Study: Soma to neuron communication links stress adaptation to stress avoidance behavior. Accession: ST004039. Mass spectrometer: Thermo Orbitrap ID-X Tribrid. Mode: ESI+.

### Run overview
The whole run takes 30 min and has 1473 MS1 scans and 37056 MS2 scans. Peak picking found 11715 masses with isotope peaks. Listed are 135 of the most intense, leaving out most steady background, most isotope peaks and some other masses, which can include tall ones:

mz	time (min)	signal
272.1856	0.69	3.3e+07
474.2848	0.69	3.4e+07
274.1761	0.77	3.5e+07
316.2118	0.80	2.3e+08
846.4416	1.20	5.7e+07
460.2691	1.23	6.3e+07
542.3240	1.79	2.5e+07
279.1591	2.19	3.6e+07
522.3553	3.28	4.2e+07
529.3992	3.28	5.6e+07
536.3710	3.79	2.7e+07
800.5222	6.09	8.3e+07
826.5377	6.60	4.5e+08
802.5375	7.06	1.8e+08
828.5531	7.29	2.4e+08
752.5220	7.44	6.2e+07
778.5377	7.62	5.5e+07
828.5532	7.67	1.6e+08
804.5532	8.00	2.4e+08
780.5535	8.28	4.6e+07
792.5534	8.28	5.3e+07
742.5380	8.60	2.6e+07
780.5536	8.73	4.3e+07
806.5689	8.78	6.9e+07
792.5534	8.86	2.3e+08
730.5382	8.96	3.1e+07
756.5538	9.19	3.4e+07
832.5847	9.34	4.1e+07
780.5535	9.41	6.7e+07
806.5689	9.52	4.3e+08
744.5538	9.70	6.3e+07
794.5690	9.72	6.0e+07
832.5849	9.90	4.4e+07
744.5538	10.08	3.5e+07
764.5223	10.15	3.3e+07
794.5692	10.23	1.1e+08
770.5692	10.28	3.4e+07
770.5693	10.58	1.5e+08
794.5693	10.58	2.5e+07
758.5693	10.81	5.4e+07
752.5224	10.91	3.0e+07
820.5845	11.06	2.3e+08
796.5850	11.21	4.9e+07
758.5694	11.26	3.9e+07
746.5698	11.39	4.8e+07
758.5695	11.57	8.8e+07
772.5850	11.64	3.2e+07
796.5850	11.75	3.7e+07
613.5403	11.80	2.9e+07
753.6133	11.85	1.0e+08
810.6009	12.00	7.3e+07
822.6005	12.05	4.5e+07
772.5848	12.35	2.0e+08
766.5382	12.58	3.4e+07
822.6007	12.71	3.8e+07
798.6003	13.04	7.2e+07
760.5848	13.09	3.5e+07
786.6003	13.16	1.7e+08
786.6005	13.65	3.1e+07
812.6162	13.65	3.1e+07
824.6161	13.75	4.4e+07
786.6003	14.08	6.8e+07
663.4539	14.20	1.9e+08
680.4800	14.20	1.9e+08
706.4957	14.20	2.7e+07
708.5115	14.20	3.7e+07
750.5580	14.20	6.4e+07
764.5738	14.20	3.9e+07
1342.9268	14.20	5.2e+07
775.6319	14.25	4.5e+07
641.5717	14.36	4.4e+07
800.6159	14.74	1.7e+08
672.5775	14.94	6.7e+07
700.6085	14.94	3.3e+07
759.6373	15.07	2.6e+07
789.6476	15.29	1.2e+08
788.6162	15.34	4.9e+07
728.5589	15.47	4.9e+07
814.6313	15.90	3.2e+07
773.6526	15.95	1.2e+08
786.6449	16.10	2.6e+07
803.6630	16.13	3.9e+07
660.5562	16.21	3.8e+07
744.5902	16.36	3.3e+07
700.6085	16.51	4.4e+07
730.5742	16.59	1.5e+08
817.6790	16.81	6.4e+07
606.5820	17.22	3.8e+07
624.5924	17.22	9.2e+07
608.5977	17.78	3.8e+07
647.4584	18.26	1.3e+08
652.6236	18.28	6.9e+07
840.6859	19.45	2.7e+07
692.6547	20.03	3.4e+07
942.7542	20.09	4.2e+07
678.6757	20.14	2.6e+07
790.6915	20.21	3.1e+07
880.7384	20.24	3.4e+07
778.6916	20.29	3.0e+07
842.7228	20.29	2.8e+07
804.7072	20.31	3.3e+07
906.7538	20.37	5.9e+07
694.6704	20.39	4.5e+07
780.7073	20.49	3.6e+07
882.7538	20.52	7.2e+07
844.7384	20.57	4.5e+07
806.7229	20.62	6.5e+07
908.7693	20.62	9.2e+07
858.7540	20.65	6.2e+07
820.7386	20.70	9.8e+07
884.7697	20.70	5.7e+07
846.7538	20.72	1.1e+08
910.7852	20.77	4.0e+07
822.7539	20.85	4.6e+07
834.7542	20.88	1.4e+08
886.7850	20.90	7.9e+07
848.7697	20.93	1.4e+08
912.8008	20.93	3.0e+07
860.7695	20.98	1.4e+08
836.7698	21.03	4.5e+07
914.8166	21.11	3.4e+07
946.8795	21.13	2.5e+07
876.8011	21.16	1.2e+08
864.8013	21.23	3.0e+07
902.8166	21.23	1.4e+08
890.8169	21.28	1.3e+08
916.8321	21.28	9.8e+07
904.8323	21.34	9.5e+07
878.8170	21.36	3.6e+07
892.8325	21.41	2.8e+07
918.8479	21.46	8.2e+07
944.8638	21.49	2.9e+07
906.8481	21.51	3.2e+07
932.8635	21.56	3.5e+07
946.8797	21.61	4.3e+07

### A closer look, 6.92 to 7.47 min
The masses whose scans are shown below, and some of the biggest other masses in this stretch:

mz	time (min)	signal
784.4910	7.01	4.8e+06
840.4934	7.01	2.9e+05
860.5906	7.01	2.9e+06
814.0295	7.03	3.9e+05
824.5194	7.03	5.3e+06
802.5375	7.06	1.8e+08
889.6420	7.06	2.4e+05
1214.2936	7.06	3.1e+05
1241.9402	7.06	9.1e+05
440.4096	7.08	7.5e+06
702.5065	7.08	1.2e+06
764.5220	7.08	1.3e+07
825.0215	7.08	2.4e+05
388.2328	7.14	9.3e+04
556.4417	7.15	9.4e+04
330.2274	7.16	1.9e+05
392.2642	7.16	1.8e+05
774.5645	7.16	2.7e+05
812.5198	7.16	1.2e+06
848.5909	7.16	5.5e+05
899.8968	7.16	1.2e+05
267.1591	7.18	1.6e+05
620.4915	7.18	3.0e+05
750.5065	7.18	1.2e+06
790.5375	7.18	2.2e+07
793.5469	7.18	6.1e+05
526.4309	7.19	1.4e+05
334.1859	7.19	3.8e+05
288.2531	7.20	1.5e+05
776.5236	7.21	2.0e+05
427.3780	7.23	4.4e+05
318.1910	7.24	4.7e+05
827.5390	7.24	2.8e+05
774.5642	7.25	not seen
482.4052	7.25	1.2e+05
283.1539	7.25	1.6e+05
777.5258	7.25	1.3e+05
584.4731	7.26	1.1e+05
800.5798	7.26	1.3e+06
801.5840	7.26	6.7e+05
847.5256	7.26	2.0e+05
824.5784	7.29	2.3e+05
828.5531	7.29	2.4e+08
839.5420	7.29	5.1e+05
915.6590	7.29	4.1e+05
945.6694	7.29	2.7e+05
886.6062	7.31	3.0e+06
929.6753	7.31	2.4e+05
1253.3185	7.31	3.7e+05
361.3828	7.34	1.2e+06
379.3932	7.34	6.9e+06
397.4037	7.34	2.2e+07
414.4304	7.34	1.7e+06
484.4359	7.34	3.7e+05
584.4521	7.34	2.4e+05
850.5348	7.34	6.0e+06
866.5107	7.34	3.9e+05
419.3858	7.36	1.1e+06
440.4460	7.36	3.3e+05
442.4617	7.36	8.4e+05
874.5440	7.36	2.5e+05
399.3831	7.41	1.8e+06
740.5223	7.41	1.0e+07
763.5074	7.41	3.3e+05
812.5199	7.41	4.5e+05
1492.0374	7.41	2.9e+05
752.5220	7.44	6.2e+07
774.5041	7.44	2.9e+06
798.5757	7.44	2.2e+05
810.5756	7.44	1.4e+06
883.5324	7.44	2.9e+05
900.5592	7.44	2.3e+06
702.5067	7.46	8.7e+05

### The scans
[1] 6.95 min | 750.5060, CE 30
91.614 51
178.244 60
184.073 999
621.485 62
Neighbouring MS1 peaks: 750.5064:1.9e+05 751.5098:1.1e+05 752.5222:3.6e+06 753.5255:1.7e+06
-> Ion C42H73NO8P+, likely [M+H]+ of C42H72NO8P; structure open. (p = 0.71). Likely class: Glycerophospholipids. A better scan would help confirm this.
Peak formulas, by exact mass: 184.073: C5H15NO4P+

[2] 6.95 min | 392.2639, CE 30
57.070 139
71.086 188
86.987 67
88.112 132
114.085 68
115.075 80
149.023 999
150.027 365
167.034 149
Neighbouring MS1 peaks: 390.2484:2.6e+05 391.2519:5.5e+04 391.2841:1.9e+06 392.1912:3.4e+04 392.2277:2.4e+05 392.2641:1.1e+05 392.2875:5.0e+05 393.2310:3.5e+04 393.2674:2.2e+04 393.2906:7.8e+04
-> Tentative composition C19H38NO7+. Another ion of the same compound would help confirm this. (p = 0.71) The spectrum may be mixed.
Peak formulas, by exact mass: 57.070: C4H9+; 71.086: C5H11+; 88.112: C5H14N+; 115.075: C6H11O2+; 149.023: C8H5O3+; 167.034: C8H7O4+

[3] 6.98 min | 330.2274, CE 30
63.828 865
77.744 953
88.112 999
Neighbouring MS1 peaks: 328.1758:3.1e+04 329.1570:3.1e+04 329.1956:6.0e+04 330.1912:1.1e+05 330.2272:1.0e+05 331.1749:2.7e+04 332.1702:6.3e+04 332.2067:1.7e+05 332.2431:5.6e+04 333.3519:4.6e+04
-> Tentative composition C17H32NO5+. A better scan would help confirm this. Much of the strong signal is not assigned to this ion. The spectrum may be mixed.

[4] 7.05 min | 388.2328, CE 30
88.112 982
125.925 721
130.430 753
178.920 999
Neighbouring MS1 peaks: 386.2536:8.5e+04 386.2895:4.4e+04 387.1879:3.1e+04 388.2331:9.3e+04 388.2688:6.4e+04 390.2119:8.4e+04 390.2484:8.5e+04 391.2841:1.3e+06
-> Tentative composition C19H34NO7+. A better scan would help confirm this. Much of the strong signal is not assigned to this ion.

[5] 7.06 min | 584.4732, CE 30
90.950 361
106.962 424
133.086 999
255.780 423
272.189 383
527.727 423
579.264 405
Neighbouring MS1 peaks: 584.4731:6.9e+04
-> Tentatively CCCCCCCCCCCCCCOCCOCCOCCOCCOCCOCCOCCOCCO or a related isomer (C30H62O9, [M+NH4]+). Much of the strong signal is not assigned to this ion.

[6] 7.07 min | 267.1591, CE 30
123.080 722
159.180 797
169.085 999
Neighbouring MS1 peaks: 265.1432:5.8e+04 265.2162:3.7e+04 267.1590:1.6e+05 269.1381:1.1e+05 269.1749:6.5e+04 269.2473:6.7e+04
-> The ion is C15H23O4+. (p = 0.98).
Peak formulas, by exact mass: 123.080: C8H11O+; 169.085: C9H13O3+ (loss of C6H10O)

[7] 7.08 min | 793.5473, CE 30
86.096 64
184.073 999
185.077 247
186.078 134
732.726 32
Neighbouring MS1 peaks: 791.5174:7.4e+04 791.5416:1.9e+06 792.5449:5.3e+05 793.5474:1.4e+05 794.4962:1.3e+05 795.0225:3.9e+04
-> Tentatively the lipid PC 36:7 (C44H74NO8P, [M+NH4]+). A better scan would help confirm this. (p = 0.66).
Peak formulas, by exact mass: 86.096: C5H12N+; 184.073: C5H15NO4P+

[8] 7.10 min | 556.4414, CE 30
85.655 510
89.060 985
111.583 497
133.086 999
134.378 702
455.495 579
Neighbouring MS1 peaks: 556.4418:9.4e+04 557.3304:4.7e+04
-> Tentative composition C28H62NO9+. Much of the strong signal is not assigned to this ion.

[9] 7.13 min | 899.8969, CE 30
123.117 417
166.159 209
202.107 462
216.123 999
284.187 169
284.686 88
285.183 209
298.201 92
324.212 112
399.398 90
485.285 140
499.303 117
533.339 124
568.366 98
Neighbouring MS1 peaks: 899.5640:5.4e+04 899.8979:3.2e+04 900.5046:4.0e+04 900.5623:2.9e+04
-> By mass alone: 166.159 C11H20N+, 123.117 C9H15+. No confident formula. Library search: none. The spectrum may be mixed.

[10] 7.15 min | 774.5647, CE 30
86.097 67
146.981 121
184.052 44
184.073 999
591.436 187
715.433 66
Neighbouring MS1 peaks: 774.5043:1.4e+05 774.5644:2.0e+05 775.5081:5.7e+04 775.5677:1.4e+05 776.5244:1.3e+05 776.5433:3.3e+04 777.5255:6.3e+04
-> Ion C42H81NO9P+, likely [M+H]+ of C42H80NO9P; structure open. (p = 0.91). Likely class: Glycerophospholipids.
Peak formulas, by exact mass: 86.097: C5H12N+; 184.073: C5H15NO4P+; 591.436: C32H64O7P+

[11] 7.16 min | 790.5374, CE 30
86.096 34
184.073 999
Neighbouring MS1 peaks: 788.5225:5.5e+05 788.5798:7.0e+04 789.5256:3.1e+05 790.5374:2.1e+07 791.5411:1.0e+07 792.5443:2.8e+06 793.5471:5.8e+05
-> Tentative composition C45H77NO8P+.
Peak formulas, by exact mass: 184.073: C5H15NO4P+

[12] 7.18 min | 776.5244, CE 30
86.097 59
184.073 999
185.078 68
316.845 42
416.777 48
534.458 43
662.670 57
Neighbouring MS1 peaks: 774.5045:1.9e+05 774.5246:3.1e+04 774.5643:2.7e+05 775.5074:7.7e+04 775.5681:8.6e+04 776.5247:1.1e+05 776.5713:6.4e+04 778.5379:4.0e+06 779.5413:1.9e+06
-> Lipid: PC 36:7 (C44H74NO8P, [M+H]+).
Peak formulas, by exact mass: 86.097: C5H12N+; 184.073: C5H15NO4P+

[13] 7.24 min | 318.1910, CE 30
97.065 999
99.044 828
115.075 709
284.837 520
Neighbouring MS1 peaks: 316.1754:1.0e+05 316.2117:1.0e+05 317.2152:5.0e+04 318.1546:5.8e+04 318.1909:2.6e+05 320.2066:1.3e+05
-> Tentative composition C15H28NO6+. (p = 0.81).
Peak formulas, by exact mass: 97.065: C6H9O+; 99.044: C5H7O2+; 115.075: C6H11O2+

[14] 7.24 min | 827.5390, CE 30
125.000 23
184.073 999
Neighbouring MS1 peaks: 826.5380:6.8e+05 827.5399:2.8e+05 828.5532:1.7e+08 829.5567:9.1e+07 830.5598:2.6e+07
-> Likely the lipid PC 40:10 (C48H76NO8P, [M+H]+). The selected precursor is its M+1 isotope peak. (p = 0.74)

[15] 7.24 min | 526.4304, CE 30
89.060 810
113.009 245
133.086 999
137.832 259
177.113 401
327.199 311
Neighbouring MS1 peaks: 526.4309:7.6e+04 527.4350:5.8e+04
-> By mass alone: 133.086 C6H13O3+, 89.060 C4H9O2+. Commonly read as 133.086 (polyethylene glycol unit), 89.060 (polyethylene glycol unit), though other structures fit. No confident formula. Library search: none.

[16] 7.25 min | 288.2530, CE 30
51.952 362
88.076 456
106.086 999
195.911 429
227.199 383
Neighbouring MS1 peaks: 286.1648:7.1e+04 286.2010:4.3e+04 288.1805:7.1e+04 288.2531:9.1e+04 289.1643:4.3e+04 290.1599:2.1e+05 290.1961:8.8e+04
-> Tentatively Lauryl diethanolamide, CCCCCCCCCCCC(=O)N(CCO)CCO or a related isomer (C16H33NO3, [M+H]+). (p = 0.64). Likely class: Fatty Acyls.
Ranked candidates for C16H33NO3 [M+H]+: Lauryl diethanolamide, CCCCCCCCCCCC(=O)N(CCO)CCO: 32%; none of these: 68%
Peak formulas, by exact mass: 88.076: C4H10NO+; 106.086: C4H12NO2+; 227.199: C14H27O2+ (loss of C2H7NO)

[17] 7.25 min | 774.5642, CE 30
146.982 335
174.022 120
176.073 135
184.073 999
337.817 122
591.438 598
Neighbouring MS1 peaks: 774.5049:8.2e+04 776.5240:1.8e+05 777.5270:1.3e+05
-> Ion C42H81NO9P+, likely [M+H]+ of C42H80NO9P; structure open. (p = 0.89). Likely class: Glycerophospholipids.
Peak formulas, by exact mass: 184.073: C5H15NO4P+; 591.438: C32H64O7P+

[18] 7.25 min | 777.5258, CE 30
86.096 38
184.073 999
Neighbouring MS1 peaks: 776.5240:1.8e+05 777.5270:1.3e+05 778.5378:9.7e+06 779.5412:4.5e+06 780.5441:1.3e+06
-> The ion is C44H75NO8P+. (p = 0.95) Likely class: Glycerophospholipids. The selected precursor is its M+1 isotope peak.

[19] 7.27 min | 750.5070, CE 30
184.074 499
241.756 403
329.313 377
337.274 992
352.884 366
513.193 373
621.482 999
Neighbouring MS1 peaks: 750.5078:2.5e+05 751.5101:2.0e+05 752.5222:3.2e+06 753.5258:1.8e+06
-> Tentative composition C42H73NO8P+.

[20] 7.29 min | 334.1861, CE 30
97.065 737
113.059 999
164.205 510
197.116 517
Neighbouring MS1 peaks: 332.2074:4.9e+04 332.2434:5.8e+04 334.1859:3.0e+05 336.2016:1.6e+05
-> Ion C15H28NO7+, likely [M+NH4]+ of C15H24O7; structure open. A better scan would help confirm this. (p = 0.75).
Peak formulas, by exact mass: 97.065: C6H9O+; 113.059: C6H9O2+

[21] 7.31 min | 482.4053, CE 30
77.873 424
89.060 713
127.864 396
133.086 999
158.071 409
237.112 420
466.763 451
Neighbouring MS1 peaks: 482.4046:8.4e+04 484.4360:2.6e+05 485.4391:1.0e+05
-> The ion is C25H56NO7+. A better scan would help confirm this.

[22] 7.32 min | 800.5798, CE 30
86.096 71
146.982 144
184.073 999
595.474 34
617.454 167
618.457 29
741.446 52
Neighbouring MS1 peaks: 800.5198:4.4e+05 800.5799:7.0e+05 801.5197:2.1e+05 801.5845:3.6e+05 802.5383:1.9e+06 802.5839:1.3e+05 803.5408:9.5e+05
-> Ion C44H83NO9P+, likely [M+H]+ of C44H82NO9P; structure open. (p = 0.74). Likely class: Glycerophospholipids.
Peak formulas, by exact mass: 86.096: C5H12N+; 184.073: C5H15NO4P+; 617.454: C34H66O7P+

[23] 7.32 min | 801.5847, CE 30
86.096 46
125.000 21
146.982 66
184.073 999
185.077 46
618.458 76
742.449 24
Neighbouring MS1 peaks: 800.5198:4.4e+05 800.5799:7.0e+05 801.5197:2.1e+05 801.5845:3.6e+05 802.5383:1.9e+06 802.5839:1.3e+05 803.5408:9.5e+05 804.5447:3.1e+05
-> Likely the lipid PC 36:3;O (C44H82NO9P, [M+H]+). The selected precursor is its M+1 isotope peak. (p = 0.81)

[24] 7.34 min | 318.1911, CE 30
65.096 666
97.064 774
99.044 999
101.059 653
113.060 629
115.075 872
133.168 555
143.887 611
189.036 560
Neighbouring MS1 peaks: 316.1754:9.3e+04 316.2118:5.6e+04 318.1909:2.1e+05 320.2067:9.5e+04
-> Tentative composition C15H28NO6+. (p = 0.65).
Peak formulas, by exact mass: 97.064: C6H9O+; 99.044: C5H7O2+; 101.059: C5H9O2+; 113.060: C6H9O2+; 115.075: C6H11O2+

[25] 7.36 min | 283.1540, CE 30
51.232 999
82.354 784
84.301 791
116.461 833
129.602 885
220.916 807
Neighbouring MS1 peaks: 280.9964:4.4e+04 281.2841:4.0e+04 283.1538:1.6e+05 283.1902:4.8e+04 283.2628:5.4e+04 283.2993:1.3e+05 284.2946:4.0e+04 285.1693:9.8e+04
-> Tentative composition C15H23O5+. A better scan would help confirm this. Much of the strong signal is not assigned to this ion. The spectrum may be mixed.

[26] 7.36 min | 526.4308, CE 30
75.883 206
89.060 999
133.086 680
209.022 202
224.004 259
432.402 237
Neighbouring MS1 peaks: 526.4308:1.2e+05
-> Tentative composition C27H60NO8+. (p = 0.52)

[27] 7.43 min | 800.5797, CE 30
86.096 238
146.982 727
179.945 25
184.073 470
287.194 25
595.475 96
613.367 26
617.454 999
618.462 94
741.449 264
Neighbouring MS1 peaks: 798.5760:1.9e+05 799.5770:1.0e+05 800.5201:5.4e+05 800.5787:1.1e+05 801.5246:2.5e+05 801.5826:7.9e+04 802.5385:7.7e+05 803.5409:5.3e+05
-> Ion C44H83NO9P+, likely [M+H]+ of C44H82NO9P; structure open. (p = 0.70) Likely class: Glycerophospholipids. The spectrum may be mixed.
Peak formulas, by exact mass: 86.096: C5H12N+; 184.073: C5H15NO4P+; 617.454: C34H66O7P+

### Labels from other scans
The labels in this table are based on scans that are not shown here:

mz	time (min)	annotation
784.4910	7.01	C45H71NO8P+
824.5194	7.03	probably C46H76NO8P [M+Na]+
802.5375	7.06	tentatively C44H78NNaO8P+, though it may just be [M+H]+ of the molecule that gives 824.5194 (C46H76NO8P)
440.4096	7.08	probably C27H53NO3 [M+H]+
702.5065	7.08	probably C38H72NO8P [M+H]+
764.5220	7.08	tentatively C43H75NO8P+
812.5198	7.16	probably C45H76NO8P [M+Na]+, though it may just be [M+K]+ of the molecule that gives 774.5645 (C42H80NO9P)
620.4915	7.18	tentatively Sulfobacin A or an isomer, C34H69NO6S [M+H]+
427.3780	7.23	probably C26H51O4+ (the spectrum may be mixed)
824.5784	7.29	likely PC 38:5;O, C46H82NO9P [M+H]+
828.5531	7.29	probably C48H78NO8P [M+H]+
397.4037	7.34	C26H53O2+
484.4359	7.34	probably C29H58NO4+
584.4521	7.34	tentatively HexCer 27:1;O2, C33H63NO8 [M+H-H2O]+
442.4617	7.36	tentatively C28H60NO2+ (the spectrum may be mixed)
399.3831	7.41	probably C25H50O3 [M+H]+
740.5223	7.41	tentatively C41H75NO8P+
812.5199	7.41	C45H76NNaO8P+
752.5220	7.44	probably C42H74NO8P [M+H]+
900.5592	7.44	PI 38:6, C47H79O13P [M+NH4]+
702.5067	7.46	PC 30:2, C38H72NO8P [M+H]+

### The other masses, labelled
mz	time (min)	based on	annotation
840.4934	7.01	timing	probably [M+K]+ of the molecule that gives 824.5194 (C46H76NO8P)
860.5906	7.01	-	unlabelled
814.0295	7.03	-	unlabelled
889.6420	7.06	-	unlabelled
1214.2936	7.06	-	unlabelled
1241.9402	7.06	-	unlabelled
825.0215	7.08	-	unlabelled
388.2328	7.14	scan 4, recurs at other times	tentatively C19H34NO7+ (the spectrum may be mixed) (perhaps background, or a peak's tail)
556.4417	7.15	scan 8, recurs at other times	tentatively C28H62NO9+ (the spectrum may be mixed) (perhaps background, or a peak's tail)
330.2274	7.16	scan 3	tentatively C17H32NO5+ (the spectrum may be mixed)
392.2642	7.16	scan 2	tentatively C19H38NO7+ (the spectrum may be mixed)
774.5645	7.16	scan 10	probably C42H80NO9P [M+H]+
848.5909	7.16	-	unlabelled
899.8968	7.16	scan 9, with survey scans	probably an isotope peak of 899.2273
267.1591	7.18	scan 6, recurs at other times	C15H23O4+ (perhaps background, or a peak's tail)
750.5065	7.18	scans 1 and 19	probably C42H72NO8P [M+H]+
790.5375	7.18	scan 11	tentatively C45H77NO8P+
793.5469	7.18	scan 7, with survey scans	probably an isotope peak of 790.5375, and not the ion that its scan alone suggests
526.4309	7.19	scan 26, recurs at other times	tentatively C27H60NO8+ (perhaps background, or a peak's tail)
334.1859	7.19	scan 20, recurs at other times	probably C15H24O7 [M+NH4]+ (perhaps background, or a peak's tail)
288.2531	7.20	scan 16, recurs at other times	tentatively Lauryl diethanolamide or an isomer, C16H33NO3 [M+H]+, usually a lab contaminant (perhaps background, or a peak's tail)
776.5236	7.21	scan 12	PC 36:7, C44H74NO8P [M+H]+
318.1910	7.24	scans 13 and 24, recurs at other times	tentatively C15H28NO6+ (perhaps background, or a peak's tail)
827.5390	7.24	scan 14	perhaps an isotope peak of C48H77NO8P+
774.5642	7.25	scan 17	probably C42H80NO9P [M+H]+ (not in the survey scan, so doubtful)
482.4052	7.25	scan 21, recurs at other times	probably C25H56NO7+ (perhaps background, or a peak's tail)
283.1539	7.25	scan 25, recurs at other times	tentatively C15H23O5+ (the spectrum may be mixed) (perhaps background, or a peak's tail)
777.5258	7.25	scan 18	perhaps an isotope peak of C44H75NO8P+
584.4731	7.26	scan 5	tentatively CCCCCCCCCCCCCCOCCOCCOCCOCCOCCOCCOCCOCCO or an isomer, C30H62O9 [M+NH4]+ (the spectrum may be mixed), usually a lab contaminant
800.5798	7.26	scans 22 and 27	probably C44H82NO9P [M+H]+
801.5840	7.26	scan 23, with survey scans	probably an isotope peak of 800.5798
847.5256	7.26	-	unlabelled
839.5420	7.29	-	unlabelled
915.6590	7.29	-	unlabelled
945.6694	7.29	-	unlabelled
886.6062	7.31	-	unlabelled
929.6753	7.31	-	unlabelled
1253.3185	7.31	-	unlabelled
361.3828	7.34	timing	probably [M+H-2H2O]+ of the molecule that gives 397.4037 (C26H52O2)
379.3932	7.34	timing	probably [M+H-H2O]+ of the molecule that gives 397.4037 (C26H52O2)
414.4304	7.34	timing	probably [M+NH4]+ of the molecule that gives 397.4037 (C26H52O2)
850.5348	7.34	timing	probably [M+Na]+ of the molecule that gives 828.5531 (C48H78NO8P)
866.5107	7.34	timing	probably [M+K]+ of the molecule that gives 828.5531 (C48H78NO8P)
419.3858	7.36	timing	probably [M+Na]+ of the molecule that gives 397.4037 (C26H52O2)
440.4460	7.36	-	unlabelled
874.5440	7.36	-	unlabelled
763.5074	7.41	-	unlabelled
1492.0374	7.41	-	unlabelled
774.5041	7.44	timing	probably [M+Na]+ of the molecule that gives 752.5220 (C42H74NO8P)
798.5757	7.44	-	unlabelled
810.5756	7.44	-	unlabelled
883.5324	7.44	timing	probably [M+H]+ of the molecule that gives 900.5592 (PI 38:6)

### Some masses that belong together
- At 7.03 min, 2 masses probably come from one molecule, C46H76NO8P: 824.5194 [M+Na]+ and 840.4934 [M+K]+.
- At 7.29 min, 3 masses probably come from one molecule, C48H78NO8P: 828.5531 [M+H]+, 850.5348 [M+Na]+ and 866.5107 [M+K]+.
- At 7.34 min, 5 masses probably come from one molecule, C26H52O2: 397.4037 [M+H]+, 419.3858 [M+Na]+, 414.4304 [M+NH4]+, 379.3932 [M+H-H2O]+ and 361.3828 [M+H-2H2O]+.
- At 7.44 min, 2 masses probably come from one molecule, PI 38:6 (C47H79O13P): 900.5592 [M+NH4]+ and 883.5324 [M+H]+.
- At 7.44 min, 2 masses probably come from one molecule, C42H74NO8P: 752.5220 [M+H]+ and 774.5041 [M+Na]+.